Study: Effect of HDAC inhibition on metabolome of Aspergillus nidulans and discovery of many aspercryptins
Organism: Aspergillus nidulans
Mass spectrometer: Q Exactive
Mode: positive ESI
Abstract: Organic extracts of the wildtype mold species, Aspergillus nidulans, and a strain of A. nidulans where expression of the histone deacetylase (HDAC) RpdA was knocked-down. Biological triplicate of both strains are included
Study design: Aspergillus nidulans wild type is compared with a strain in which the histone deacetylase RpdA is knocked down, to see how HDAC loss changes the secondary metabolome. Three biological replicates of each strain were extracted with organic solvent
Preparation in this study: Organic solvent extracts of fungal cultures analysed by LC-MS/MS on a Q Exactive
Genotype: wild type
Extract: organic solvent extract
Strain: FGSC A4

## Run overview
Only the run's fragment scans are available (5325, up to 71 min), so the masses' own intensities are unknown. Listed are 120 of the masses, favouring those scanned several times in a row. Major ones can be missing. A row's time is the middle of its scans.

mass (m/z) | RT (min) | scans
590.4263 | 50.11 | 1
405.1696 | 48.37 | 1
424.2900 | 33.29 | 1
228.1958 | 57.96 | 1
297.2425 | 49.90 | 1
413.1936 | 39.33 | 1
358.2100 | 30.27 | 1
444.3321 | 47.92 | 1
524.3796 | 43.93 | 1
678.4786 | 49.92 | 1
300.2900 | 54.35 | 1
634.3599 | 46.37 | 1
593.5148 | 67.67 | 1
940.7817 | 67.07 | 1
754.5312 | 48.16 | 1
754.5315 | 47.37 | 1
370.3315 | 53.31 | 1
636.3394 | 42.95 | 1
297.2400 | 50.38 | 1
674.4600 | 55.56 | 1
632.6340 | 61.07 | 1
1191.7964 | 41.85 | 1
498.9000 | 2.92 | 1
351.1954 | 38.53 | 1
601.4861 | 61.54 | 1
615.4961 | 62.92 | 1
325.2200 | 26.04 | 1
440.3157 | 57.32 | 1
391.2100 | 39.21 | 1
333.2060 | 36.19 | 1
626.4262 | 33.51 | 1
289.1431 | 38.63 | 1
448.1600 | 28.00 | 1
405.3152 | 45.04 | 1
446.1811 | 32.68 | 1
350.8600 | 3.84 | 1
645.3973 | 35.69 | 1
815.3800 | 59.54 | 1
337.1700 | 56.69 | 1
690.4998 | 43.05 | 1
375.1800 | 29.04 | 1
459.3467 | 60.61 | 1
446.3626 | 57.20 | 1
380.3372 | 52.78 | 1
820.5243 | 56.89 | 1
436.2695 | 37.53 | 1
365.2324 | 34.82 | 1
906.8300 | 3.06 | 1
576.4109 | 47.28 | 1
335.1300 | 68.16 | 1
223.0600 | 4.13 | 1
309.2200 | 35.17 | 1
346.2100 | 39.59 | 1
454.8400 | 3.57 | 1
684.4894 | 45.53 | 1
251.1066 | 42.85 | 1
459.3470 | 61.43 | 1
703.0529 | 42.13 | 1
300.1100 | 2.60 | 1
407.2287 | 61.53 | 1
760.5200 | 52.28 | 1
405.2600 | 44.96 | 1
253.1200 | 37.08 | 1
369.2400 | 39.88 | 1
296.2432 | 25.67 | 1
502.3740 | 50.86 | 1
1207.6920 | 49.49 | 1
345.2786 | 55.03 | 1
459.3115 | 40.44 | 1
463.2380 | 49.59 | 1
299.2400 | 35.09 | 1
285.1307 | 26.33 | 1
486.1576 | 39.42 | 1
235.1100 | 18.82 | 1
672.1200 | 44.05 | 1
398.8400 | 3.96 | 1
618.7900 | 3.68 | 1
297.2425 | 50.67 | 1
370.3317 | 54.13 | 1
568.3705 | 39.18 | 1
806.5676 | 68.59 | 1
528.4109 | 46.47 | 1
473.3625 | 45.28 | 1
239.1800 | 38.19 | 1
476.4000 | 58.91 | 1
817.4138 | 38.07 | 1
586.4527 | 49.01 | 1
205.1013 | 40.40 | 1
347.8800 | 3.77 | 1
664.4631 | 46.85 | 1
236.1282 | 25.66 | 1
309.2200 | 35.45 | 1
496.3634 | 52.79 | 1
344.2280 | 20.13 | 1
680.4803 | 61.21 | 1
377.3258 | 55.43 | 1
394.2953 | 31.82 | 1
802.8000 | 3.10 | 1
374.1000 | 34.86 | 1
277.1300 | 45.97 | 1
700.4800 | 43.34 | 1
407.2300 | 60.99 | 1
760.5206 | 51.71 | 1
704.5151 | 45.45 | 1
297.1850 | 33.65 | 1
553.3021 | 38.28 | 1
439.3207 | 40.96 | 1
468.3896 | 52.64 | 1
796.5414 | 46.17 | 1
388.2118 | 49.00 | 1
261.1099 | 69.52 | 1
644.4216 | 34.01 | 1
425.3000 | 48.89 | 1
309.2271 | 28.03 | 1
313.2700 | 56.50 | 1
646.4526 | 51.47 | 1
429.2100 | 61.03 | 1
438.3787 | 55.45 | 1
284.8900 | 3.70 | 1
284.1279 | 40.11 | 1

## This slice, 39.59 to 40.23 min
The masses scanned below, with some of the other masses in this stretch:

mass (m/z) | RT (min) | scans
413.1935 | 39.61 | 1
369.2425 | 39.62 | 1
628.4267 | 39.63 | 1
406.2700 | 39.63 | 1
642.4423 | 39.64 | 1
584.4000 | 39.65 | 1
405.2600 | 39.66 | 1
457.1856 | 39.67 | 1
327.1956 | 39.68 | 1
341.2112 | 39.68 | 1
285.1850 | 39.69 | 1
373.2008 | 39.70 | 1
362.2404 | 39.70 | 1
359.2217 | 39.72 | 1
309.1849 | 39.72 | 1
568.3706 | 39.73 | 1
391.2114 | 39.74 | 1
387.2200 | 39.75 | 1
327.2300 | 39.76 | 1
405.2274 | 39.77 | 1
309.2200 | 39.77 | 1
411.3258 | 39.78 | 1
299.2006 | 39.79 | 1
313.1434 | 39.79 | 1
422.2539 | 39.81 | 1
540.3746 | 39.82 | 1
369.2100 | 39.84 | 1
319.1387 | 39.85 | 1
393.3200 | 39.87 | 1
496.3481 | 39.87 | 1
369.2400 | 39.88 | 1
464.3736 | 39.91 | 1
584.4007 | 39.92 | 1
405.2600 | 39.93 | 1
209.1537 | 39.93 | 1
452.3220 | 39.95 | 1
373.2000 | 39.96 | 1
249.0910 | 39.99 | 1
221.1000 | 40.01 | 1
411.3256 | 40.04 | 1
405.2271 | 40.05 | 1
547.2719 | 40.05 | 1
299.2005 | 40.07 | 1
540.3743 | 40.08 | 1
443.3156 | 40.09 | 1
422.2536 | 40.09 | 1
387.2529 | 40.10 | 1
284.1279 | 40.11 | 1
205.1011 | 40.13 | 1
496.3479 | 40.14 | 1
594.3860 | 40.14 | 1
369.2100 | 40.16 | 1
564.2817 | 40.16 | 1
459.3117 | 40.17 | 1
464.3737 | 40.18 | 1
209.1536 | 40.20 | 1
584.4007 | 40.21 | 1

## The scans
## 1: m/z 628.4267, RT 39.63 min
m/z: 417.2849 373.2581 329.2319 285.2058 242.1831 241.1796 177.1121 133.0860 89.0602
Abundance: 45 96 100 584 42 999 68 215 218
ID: C30H62NO12+; most likely C30H58O12 as [M+NH4]+. No structure assigned.
Annotated peaks: 89.0602: C4H9O2+ | 133.0860: C6H13O3+ | 177.1121: C8H17O4+ | 241.1796: C14H25O3+ | 285.2058: C16H29O4+
Chance of each structure for C30H58O12 [M+NH4]+: O=C(O)CCCCCCCCCCCCC(=O)OCCOCCOCCOCCOCCOCCOCCOCCO (in silico) 0.16 | none of these 0.84

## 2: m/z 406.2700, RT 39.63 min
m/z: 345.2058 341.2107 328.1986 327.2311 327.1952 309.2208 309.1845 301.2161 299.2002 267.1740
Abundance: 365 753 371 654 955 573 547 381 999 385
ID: Ranked ion formulas (unconfirmed): C22H36N3O4+, score 0.19.

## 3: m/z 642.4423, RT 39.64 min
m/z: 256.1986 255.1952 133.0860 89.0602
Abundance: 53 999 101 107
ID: C31H64NO12+; most likely C31H60O12 as [M+NH4]+. No structure assigned.
Annotated peaks: 89.0602: C4H9O2+ | 133.0860: C6H13O3+ | 255.1952: C15H27O3+

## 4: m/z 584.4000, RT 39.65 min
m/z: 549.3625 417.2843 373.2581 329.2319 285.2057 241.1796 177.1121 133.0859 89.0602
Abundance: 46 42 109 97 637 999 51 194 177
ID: Tentative composition C28H58NO11+.
Annotated peaks: 89.0602: C4H9O2+ | 133.0859: C6H13O3+ | 177.1121: C8H17O4+ | 241.1796: C14H25O3+

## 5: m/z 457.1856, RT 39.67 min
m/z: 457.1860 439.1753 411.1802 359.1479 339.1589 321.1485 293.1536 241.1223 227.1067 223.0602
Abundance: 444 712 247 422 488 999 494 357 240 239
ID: Ion formula C25H29O8+; adduct and structure open.
Annotated peaks: 223.0602: C11H11O5+ | 227.1067: C15H15O2+ | 241.1223: C16H17O2+ | 293.1536: C20H21O2+ loss of C5H8O6 | 321.1485: C21H21O3+ loss of C4H8O5 | 339.1589: C21H23O4+ loss of C4H6O4 | 411.1802: C24H27O6+ loss of CH2O2 | 439.1753: C25H27O7+ loss of H2O | 457.1860: precursor

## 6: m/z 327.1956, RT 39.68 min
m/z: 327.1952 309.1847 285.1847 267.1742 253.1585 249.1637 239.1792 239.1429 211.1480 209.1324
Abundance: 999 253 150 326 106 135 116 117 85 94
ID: Ion formula C21H27O3+; adduct and structure open.
Annotated peaks: 209.1324: C16H17+ loss of C5H10O3 | 211.1480: C16H19+ loss of C5H8O3 | 239.1429: C17H19O+ loss of C4H8O2 | 239.1792: C18H23+ loss of C3H4O3 | 249.1637: C19H21+ loss of C2H6O3 | 253.1585: C18H21O+ loss of C3H6O2 | 267.1742: C19H23O+ loss of C2H4O2 | 285.1847: C19H25O2+ loss of C2H2O | 309.1847: C21H25O2+ loss of H2O | 327.1952: precursor

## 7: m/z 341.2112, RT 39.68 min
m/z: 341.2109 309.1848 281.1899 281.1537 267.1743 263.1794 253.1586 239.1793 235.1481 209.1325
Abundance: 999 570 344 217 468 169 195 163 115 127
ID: Ion formula C22H29O3+; adduct and structure open.
Annotated peaks: 209.1325: C16H17+ loss of C6H12O3 | 235.1481: C18H19+ loss of C4H10O3 | 239.1793: C18H23+ loss of C4H6O3 | 253.1586: C18H21O+ loss of C4H8O2 | 263.1794: C20H23+ loss of C2H6O3 | 267.1743: C19H23O+ loss of C3H6O2 | 281.1537: C19H21O2+ loss of C3H8O | 281.1899: C20H25O+ loss of C2H4O2 | 309.1848: C21H25O2+ loss of CH4O | 341.2109: precursor

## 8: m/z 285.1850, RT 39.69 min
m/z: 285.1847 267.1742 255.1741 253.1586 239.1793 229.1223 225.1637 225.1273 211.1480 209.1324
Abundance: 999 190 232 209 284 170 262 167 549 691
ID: Ion formula C19H25O2+; adduct and structure open.
Annotated peaks: 209.1324: C16H17+ loss of C3H8O2 | 211.1480: C16H19+ loss of C3H6O2 | 225.1273: C16H17O+ loss of C3H8O | 225.1637: C17H21+ loss of C2H4O2 | 229.1223: C15H17O2+ loss of C4H8 | 239.1793: C18H23+ loss of CH2O2 | 253.1586: C18H21O+ loss of CH4O | 255.1741: C18H23O+ loss of CH2O | 267.1742: C19H23O+ loss of H2O | 285.1847: precursor

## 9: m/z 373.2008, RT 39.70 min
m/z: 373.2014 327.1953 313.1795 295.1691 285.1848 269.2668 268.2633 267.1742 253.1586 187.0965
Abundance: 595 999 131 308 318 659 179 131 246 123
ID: C22H29O5+; most likely C22H28O5 as [M+H]+. No structure assigned.
Annotated peaks: 187.0965: C9H15O4+ loss of C13H14O | 253.1586: C18H21O+ loss of C4H8O4 | 267.1742: C19H23O+ loss of C3H6O4 | 285.1848: C19H25O2+ loss of C3H4O3 | 295.1691: C20H23O2+ loss of C2H6O3 | 313.1795: C20H25O3+ loss of C2H4O2 | 327.1953: C21H27O3+ loss of CH2O2 | 373.2014: precursor

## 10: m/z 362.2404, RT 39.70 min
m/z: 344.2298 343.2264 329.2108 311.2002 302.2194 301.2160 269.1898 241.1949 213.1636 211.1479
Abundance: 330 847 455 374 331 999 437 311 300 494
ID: No annotation.

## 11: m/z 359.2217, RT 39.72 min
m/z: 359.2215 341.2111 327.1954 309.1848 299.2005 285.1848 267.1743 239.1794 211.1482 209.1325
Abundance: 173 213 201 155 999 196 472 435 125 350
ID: Ion formula C22H31O4+; adduct and structure open.
Annotated peaks: 209.1325: C16H17+ loss of C6H14O4 | 211.1482: C16H19+ loss of C6H12O4 | 239.1794: C18H23+ loss of C4H8O4 | 267.1743: C19H23O+ loss of C3H8O3 | 285.1848: C19H25O2+ loss of C3H6O2 | 299.2005: C20H27O2+ loss of C2H4O2 | 309.1848: C21H25O2+ | 327.1954: C21H27O3+ loss of CH4O | 341.2111: C22H29O3+ loss of H2O | 359.2215: precursor

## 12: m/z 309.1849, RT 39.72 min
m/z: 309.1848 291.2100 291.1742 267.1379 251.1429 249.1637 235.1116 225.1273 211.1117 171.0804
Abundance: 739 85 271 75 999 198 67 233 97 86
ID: Ion formula C21H25O2+; adduct and structure open.
Annotated peaks: 171.0804: C12H11O+ loss of C9H14O | 211.1117: C15H15O+ loss of C6H10O | 225.1273: C16H17O+ loss of C5H8O | 235.1116: C17H15O+ loss of C4H10O | 249.1637: C19H21+ loss of C2H4O2 | 251.1429: C18H19O+ loss of C3H6O | 267.1379: C18H19O2+ loss of C3H6 | 291.1742: C21H23O+ loss of H2O | 309.1848: precursor

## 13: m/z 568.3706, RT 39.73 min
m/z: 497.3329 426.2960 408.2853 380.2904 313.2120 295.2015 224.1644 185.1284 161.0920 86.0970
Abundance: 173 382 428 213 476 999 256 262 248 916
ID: C28H50N5O7+; most likely C28H49N5O7 as [M+H]+. No structure assigned. Likely class: Peptidomimetics.
Annotated peaks: 86.0970: C5H12N+ | 161.0920: C6H13N2O3+ | 185.1284: C9H17N2O2+ | 224.1644: C13H22NO2+ | 380.2904: C21H38N3O3+ loss of C7H12N2O4 | 408.2853: C22H38N3O4+ loss of C6H12N2O3 | 426.2960: C22H40N3O5+ loss of C6H10N2O2 | 497.3329: C25H45N4O6+ loss of C3H5NO
Chance of each structure for C28H49N5O7 [M+H]+: CCCCCCCCC1CC(=O)NCC(=O)NC(C)C(=O)NC(CC(C)C)C(=O)NC(C)C(=O)NC(C)C(=O)O1 (in silico) 0.08 | Isariin C, CCCCCCC1CC(=O)NCC(=O)NC(C(C)C)C(=O)NC(CC(C)C)C(=O)NC(C)C(=O)NC(C)C(=O)O1 0.05 | CCCCCCC(C)C1CC(=O)NCC(=O)NC(C)C(=O)NC(CC(C)C)C(=O)NC(C)C(=O)NC(C)C(=O)O1 (in silico) 0.03 | none of these 0.84

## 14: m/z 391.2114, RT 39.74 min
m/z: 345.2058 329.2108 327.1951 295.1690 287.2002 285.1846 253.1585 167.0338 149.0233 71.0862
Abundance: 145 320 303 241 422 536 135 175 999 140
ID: C22H31O6+; most likely C22H30O6 as [M+H]+. No structure assigned.
Annotated peaks: 71.0862: C5H11+ | 149.0233: C8H5O3+ | 167.0338: C8H7O4+ | 253.1585: C18H21O+ loss of C4H10O5 | 285.1846: C19H25O2+ loss of C3H6O4 | 295.1690: C20H23O2+ | 329.2108: C21H29O3+ loss of CH2O3 | 345.2058: C21H29O4+ loss of CH2O2

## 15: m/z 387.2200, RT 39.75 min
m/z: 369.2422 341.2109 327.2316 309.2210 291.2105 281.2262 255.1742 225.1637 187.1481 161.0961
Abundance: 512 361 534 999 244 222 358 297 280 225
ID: Unknown.

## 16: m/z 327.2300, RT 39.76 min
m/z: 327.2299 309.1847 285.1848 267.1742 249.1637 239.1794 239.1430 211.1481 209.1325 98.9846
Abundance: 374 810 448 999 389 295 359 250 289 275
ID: Mass differences fit C3H6 to 285.1848.

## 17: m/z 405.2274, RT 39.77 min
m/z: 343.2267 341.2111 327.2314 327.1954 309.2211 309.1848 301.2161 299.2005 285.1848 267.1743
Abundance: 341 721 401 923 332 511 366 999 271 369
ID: Ion formula C23H33O6+; adduct and structure open.
Annotated peaks: 267.1743: C19H23O+ loss of C4H10O5 | 285.1848: C19H25O2+ loss of C4H8O4 | 299.2005: C20H27O2+ loss of C3H6O4 | 301.2161: C20H29O2+ loss of C3H4O4 | 309.1848: C21H25O2+ | 309.2211: C22H29O+ loss of CH4O5 | 327.1954: C21H27O3+ loss of C2H6O3 | 341.2111: C22H29O3+ loss of CH2O2 + H2O | 343.2267: C22H31O3+ loss of CH2O3

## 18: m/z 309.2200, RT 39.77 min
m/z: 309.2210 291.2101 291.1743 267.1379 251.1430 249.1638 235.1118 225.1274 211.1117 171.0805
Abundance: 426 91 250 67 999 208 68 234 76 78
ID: Probably not a sample metabolite as such: calcium adduct ion, CaC16H33N2O+.

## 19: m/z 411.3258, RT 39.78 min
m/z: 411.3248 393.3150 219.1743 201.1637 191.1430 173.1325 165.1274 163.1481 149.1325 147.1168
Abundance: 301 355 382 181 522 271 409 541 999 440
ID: Ion formula C28H43O2+; adduct and structure open.
Annotated peaks: 147.1168: C11H15+ | 149.1325: C11H17+ | 163.1481: C12H19+ | 165.1274: C11H17O+ | 173.1325: C13H17+ | 191.1430: C13H19O+ | 201.1637: C15H21+ | 219.1743: C15H23O+ loss of C13H20O | 393.3150: C28H41O+ loss of H2O | 411.3248: precursor

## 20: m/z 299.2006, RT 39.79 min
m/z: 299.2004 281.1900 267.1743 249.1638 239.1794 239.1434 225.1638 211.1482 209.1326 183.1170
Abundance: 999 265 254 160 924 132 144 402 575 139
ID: Ion formula C20H27O2+; adduct and structure open.
Annotated peaks: 183.1170: C14H15+ loss of C6H12O2 | 209.1326: C16H17+ loss of C4H10O2 | 211.1482: C16H19+ loss of C4H8O2 | 225.1638: C17H21+ loss of C3H6O2 | 239.1434: C17H19O+ loss of C3H8O | 239.1794: C18H23+ loss of C2H4O2 | 249.1638: C19H21+ | 267.1743: C19H23O+ loss of CH4O | 281.1900: C20H25O+ loss of H2O | 299.2004: precursor

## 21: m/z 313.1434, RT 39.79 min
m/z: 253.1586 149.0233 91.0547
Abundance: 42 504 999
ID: Ion formula C19H21O4+; adduct and structure open.
Annotated peaks: 91.0547: C7H7+ | 149.0233: C8H5O3+ loss of C11H16O

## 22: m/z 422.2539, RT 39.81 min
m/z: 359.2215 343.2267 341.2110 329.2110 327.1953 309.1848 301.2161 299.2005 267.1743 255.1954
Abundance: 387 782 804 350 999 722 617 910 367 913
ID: C23H36NO6+; most likely C23H32O6 as [M+NH4]+. No structure assigned.
Annotated peaks: 255.1954: C15H27O3+ loss of C8H9NO3 | 299.2005: C20H27O2+ loss of C3H9NO4 | 301.2161: C20H29O2+ loss of C3H7NO4 | 309.1848: C21H25O2+ | 327.1953: C21H27O3+ | 329.2110: C21H29O3+ loss of C2H7NO3 | 341.2110: C22H29O3+ | 343.2267: C22H31O3+ loss of CH5NO3 | 359.2215: C22H31O4+ loss of CH5NO2

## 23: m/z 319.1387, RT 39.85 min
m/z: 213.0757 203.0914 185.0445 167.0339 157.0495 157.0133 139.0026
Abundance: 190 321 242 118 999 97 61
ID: [M+H]+, C14H22O8, CCOC(=O)CC(CC(=O)OCC)(OC(C)=O)C(=O)OCC, Acetyltriethyl citrate [level 2] Stereochemistry is not determined.
Annotated peaks: 157.0133: C6H5O5+ loss of C8H18O3 | 157.0495: C7H9O4+ loss of C7H14O4 | 167.0339: C8H7O4+ | 185.0445: C8H9O5+ loss of C6H14O3 | 203.0914: C9H15O5+ loss of C5H8O3 | 213.0757: C10H13O5+ loss of C4H10O3

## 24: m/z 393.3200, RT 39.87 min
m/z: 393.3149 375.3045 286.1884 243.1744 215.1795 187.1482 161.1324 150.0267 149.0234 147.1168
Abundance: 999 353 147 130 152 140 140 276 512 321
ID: By mass alone: 161.1324 C12H17+, 147.1168 C11H15+.

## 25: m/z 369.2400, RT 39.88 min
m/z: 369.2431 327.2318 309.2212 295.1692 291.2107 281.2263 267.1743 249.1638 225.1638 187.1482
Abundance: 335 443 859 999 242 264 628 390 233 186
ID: Probably not a sample metabolite as such: calcium adduct ion, CaC16H38N2O3Na+.

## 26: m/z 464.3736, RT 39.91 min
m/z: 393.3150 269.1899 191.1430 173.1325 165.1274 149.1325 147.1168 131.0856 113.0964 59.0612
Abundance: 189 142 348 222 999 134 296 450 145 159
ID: Ion formula C28H50NO4+; adduct and structure open.
Annotated peaks: 113.0964: C7H13O+ | 131.0856: C10H11+ | 147.1168: C11H15+ | 149.1325: C11H17+ | 165.1274: C11H17O+ | 173.1325: C13H17+ | 191.1430: C13H19O+ | 393.3150: C28H41O+

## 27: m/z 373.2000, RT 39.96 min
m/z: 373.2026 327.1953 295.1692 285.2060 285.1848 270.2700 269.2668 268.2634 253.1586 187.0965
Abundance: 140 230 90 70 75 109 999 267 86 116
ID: C22H29O5+; most likely C22H28O5 as [M+H]+. No structure assigned. Much of the strong signal is not assigned to this ion.

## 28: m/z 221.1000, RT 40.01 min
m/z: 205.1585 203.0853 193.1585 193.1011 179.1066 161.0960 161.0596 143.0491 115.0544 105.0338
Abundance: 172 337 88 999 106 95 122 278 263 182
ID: By mass alone: 115.0544 C9H7+.

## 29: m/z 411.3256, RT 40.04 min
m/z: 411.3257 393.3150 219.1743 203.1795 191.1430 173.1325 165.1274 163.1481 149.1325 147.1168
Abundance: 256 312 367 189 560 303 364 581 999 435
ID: Ion formula C28H43O2+; adduct and structure open.
Annotated peaks: 147.1168: C11H15+ | 149.1325: C11H17+ | 163.1481: C12H19+ | 165.1274: C11H17O+ | 173.1325: C13H17+ | 191.1430: C13H19O+ | 203.1795: C15H23+ | 219.1743: C15H23O+ loss of C13H20O | 393.3150: C28H41O+ loss of H2O | 411.3257: precursor

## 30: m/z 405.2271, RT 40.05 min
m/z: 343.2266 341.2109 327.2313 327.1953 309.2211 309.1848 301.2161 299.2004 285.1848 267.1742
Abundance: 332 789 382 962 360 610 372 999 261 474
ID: Ion formula C23H33O6+; adduct and structure open.
Annotated peaks: 267.1742: C19H23O+ loss of C4H10O5 | 285.1848: C19H25O2+ loss of C4H8O4 | 299.2004: C20H27O2+ loss of C3H6O4 | 301.2161: C20H29O2+ loss of C3H4O4 | 309.1848: C21H25O2+ | 309.2211: C22H29O+ loss of CH4O5 | 327.1953: C21H27O3+ loss of C2H6O3 | 341.2109: C22H29O3+ loss of CH2O2 + H2O | 343.2266: C22H31O3+ loss of CH2O3

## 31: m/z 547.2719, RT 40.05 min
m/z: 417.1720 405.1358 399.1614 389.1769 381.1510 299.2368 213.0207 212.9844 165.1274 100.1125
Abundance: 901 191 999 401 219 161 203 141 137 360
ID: By mass alone: 100.1125 C6H14N+.

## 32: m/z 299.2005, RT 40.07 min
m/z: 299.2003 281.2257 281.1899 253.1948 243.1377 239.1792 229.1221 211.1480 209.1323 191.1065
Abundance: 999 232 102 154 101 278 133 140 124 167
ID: Ion formula C20H27O2+; adduct and structure open.
Annotated peaks: 191.1065: C12H15O2+ loss of C8H12 | 209.1323: C16H17+ loss of C4H10O2 | 211.1480: C16H19+ loss of C4H8O2 | 229.1221: C15H17O2+ loss of C5H10 | 239.1792: C18H23+ loss of C2H4O2 | 243.1377: C16H19O2+ loss of C4H8 | 281.1899: C20H25O+ loss of H2O | 299.2003: precursor

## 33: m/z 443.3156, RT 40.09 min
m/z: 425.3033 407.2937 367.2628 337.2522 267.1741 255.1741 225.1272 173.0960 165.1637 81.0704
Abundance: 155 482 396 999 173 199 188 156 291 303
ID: Ion formula C28H43O4+; adduct and structure open.
Annotated peaks: 81.0704: C6H9+ | 165.1637: C12H21+ | 173.0960: C12H13O+ | 225.1272: C16H17O+ | 255.1741: C18H23O+ loss of C10H20O3 | 267.1741: C19H23O+ loss of C9H20O3 | 367.2628: C25H35O2+ loss of C3H8O2

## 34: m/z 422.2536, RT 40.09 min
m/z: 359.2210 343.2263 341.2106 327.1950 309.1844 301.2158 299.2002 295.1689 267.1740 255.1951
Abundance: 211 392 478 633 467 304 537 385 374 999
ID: C23H36NO6+; most likely C23H32O6 as [M+NH4]+. No structure assigned.

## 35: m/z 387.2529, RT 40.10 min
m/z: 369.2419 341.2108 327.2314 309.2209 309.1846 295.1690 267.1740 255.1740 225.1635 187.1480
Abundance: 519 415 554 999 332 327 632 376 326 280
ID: Ion formula C24H35O4+; adduct and structure open.

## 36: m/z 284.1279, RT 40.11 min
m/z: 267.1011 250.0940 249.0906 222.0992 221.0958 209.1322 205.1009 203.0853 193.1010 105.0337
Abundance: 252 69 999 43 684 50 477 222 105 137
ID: C17H18NO3+; most likely C17H14O3 as [M+NH4]+. No structure assigned.
Annotated peaks: 105.0337: C7H5O+ loss of C10H13NO2 | 193.1010: C15H13+ loss of C2H5NO3 | 203.0853: C16H11+ | 205.1009: C16H13+ loss of CH5NO3 | 209.1322: C16H17+ loss of CHNO3 | 221.0958: C16H13O+ loss of CH5NO2
Chance of each structure for C17H14O3 [M+NH4]+: microperfuranone, O=C1OC(O)C(Cc2ccccc2)=C1c1ccccc1 0.12 | Ralfuranone B, O=C1OCC(c2ccccc2)=C1C(O)c1ccccc1 0.06 | R-xenofuranone B, O=C1OC(Cc2ccccc2)C(c2ccccc2)=C1O 0.06 | 3-benzylidene-4-hydroxy-5-phenyloxolan-2-one, O=C1OC(c2ccccc2)C(O)C1=Cc1ccccc1 0.04 | none of these 0.72

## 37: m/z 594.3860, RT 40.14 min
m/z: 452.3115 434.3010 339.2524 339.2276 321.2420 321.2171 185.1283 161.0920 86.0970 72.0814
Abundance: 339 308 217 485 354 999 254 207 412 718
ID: C30H52N5O7+; most likely C30H51N5O7 as [M+H]+. No structure assigned.
Annotated peaks: 72.0814: C4H10N+ | 86.0970: C5H12N+ | 161.0920: C6H13N2O3+ | 185.1283: C9H17N2O2+ | 321.2420: C18H31N3O2+• | 339.2524: C18H33N3O3+• | 434.3010: C24H40N3O4+ loss of C6H12N2O3 | 452.3115: C24H42N3O5+ loss of C6H10N2O2
Chance of each structure for C30H51N5O7 [M+H]+: CCCCCC=CCC1CC(=O)NCC(=O)NC(C(C)C)C(=O)NC(CC(C)C)C(=O)NC(C)C(=O)NC(C)C(=O)O1 (in silico) 0.12 | none of these 0.88

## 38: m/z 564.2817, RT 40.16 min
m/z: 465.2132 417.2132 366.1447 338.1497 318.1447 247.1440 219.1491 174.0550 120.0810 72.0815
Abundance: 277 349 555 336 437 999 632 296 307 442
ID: C30H38N5O6+; most likely C30H37N5O6 as [M+H]+. No structure assigned. Likely class: Carboxylic acids and derivatives.
Annotated peaks: 72.0815: C4H10N+ | 120.0810: C8H10N+ | 174.0550: C10H8NO2+ | 219.1491: C13H19N2O+ | 247.1440: C14H19N2O2+ | 318.1447: C16H20N3O4+ | 338.1497: C19H20N3O3+ | 366.1447: C20H20N3O4+ loss of C10H18N2O2 | 417.2132: C21H29N4O5+ loss of C9H9NO | 465.2132: C25H29N4O5+ loss of C5H9NO

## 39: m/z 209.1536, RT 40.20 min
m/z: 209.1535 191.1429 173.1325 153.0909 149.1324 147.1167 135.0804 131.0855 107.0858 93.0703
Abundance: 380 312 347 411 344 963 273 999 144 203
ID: Ion formula C13H21O2+; adduct and structure open.
Annotated peaks: 93.0703: C7H9+ loss of C6H12O2 | 107.0858: C8H11+ loss of C5H10O2 | 131.0855: C10H11+ | 135.0804: C9H11O+ loss of C4H10O | 147.1167: C11H15+ loss of C2H6O2 | 149.1324: C11H17+ loss of C2H4O2 | 153.0909: C9H13O2+ loss of C4H8 | 173.1325: C13H17+ loss of 2 H2O | 191.1429: C13H19O+ loss of H2O | 209.1535: precursor

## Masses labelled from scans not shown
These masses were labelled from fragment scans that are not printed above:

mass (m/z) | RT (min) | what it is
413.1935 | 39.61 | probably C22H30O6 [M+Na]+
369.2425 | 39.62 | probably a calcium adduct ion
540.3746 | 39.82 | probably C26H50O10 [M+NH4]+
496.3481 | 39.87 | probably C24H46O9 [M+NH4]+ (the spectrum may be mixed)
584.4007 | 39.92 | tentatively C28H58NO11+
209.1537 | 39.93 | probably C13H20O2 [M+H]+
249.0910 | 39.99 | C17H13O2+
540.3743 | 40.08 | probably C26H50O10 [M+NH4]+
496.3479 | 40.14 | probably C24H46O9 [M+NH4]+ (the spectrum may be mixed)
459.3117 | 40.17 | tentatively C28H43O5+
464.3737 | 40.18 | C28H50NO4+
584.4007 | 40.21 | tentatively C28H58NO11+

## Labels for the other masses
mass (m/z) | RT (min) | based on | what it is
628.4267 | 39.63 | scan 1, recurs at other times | probably C30H58O12 [M+NH4]+ (perhaps background, or a peak's tail)
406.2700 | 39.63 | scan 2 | not assigned
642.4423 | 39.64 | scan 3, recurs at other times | probably C31H60O12 [M+NH4]+ (perhaps background, or a peak's tail)
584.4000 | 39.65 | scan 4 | tentatively C28H58NO11+
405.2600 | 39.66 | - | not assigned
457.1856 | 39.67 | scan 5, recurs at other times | C25H29O8+ (perhaps background, or a peak's tail)
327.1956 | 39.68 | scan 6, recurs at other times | C21H27O3+ (perhaps background, or a peak's tail)
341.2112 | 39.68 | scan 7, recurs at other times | C22H29O3+ (perhaps background, or a peak's tail)
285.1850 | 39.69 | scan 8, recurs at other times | C19H25O2+ (perhaps background, or a peak's tail)
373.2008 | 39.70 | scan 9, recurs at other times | probably C22H28O5 [M+H]+ (perhaps background, or a peak's tail)
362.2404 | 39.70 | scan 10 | not assigned
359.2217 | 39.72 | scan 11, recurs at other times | C22H31O4+ (perhaps background, or a peak's tail)
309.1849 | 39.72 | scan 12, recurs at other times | C21H25O2+ (perhaps background, or a peak's tail)
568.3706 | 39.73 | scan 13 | probably C28H49N5O7 [M+H]+
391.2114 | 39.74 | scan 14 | probably C22H30O6 [M+H]+
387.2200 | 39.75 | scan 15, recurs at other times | not assigned (perhaps background, or a peak's tail)
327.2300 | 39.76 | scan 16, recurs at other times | not assigned (perhaps background, or a peak's tail)
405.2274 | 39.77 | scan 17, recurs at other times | C23H33O6+ (perhaps background, or a peak's tail)
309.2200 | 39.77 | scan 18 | probably a calcium adduct ion
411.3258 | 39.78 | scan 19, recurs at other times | C28H43O2+ (perhaps background, or a peak's tail)
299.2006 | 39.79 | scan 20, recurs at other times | C20H27O2+ (perhaps background, or a peak's tail)
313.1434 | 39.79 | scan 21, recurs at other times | C19H21O4+ (perhaps background, or a peak's tail)
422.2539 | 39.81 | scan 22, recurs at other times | probably C23H32O6 [M+NH4]+ (perhaps background, or a peak's tail)
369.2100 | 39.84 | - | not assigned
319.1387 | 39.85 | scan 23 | putatively Acetyltriethyl citrate, C14H22O8 [M+H]+, usually a lab contaminant
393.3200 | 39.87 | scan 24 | not assigned
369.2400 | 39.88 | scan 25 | probably a calcium adduct ion
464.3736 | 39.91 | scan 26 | C28H50NO4+
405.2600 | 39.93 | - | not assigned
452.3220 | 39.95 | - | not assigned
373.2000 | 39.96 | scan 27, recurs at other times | probably C22H28O5 [M+H]+ (the spectrum may be mixed) (perhaps background, or a peak's tail)
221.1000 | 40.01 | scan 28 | not assigned
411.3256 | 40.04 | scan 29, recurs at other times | C28H43O2+ (perhaps background, or a peak's tail)
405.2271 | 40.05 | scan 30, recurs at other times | C23H33O6+ (perhaps background, or a peak's tail)
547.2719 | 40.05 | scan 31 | not assigned
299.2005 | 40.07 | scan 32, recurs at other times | C20H27O2+ (perhaps background, or a peak's tail)
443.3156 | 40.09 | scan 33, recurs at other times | C28H43O4+ (perhaps background, or a peak's tail)
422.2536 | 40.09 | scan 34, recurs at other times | probably C23H32O6 [M+NH4]+ (perhaps background, or a peak's tail)
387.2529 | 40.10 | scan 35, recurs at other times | probably C24H35O4+ (perhaps background, or a peak's tail)
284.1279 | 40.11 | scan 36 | probably C17H14O3 [M+NH4]+
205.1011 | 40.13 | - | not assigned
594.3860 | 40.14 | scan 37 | probably C30H51N5O7 [M+H]+
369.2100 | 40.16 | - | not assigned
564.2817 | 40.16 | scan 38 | probably C30H37N5O6 [M+H]+
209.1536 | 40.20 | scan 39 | C13H21O2+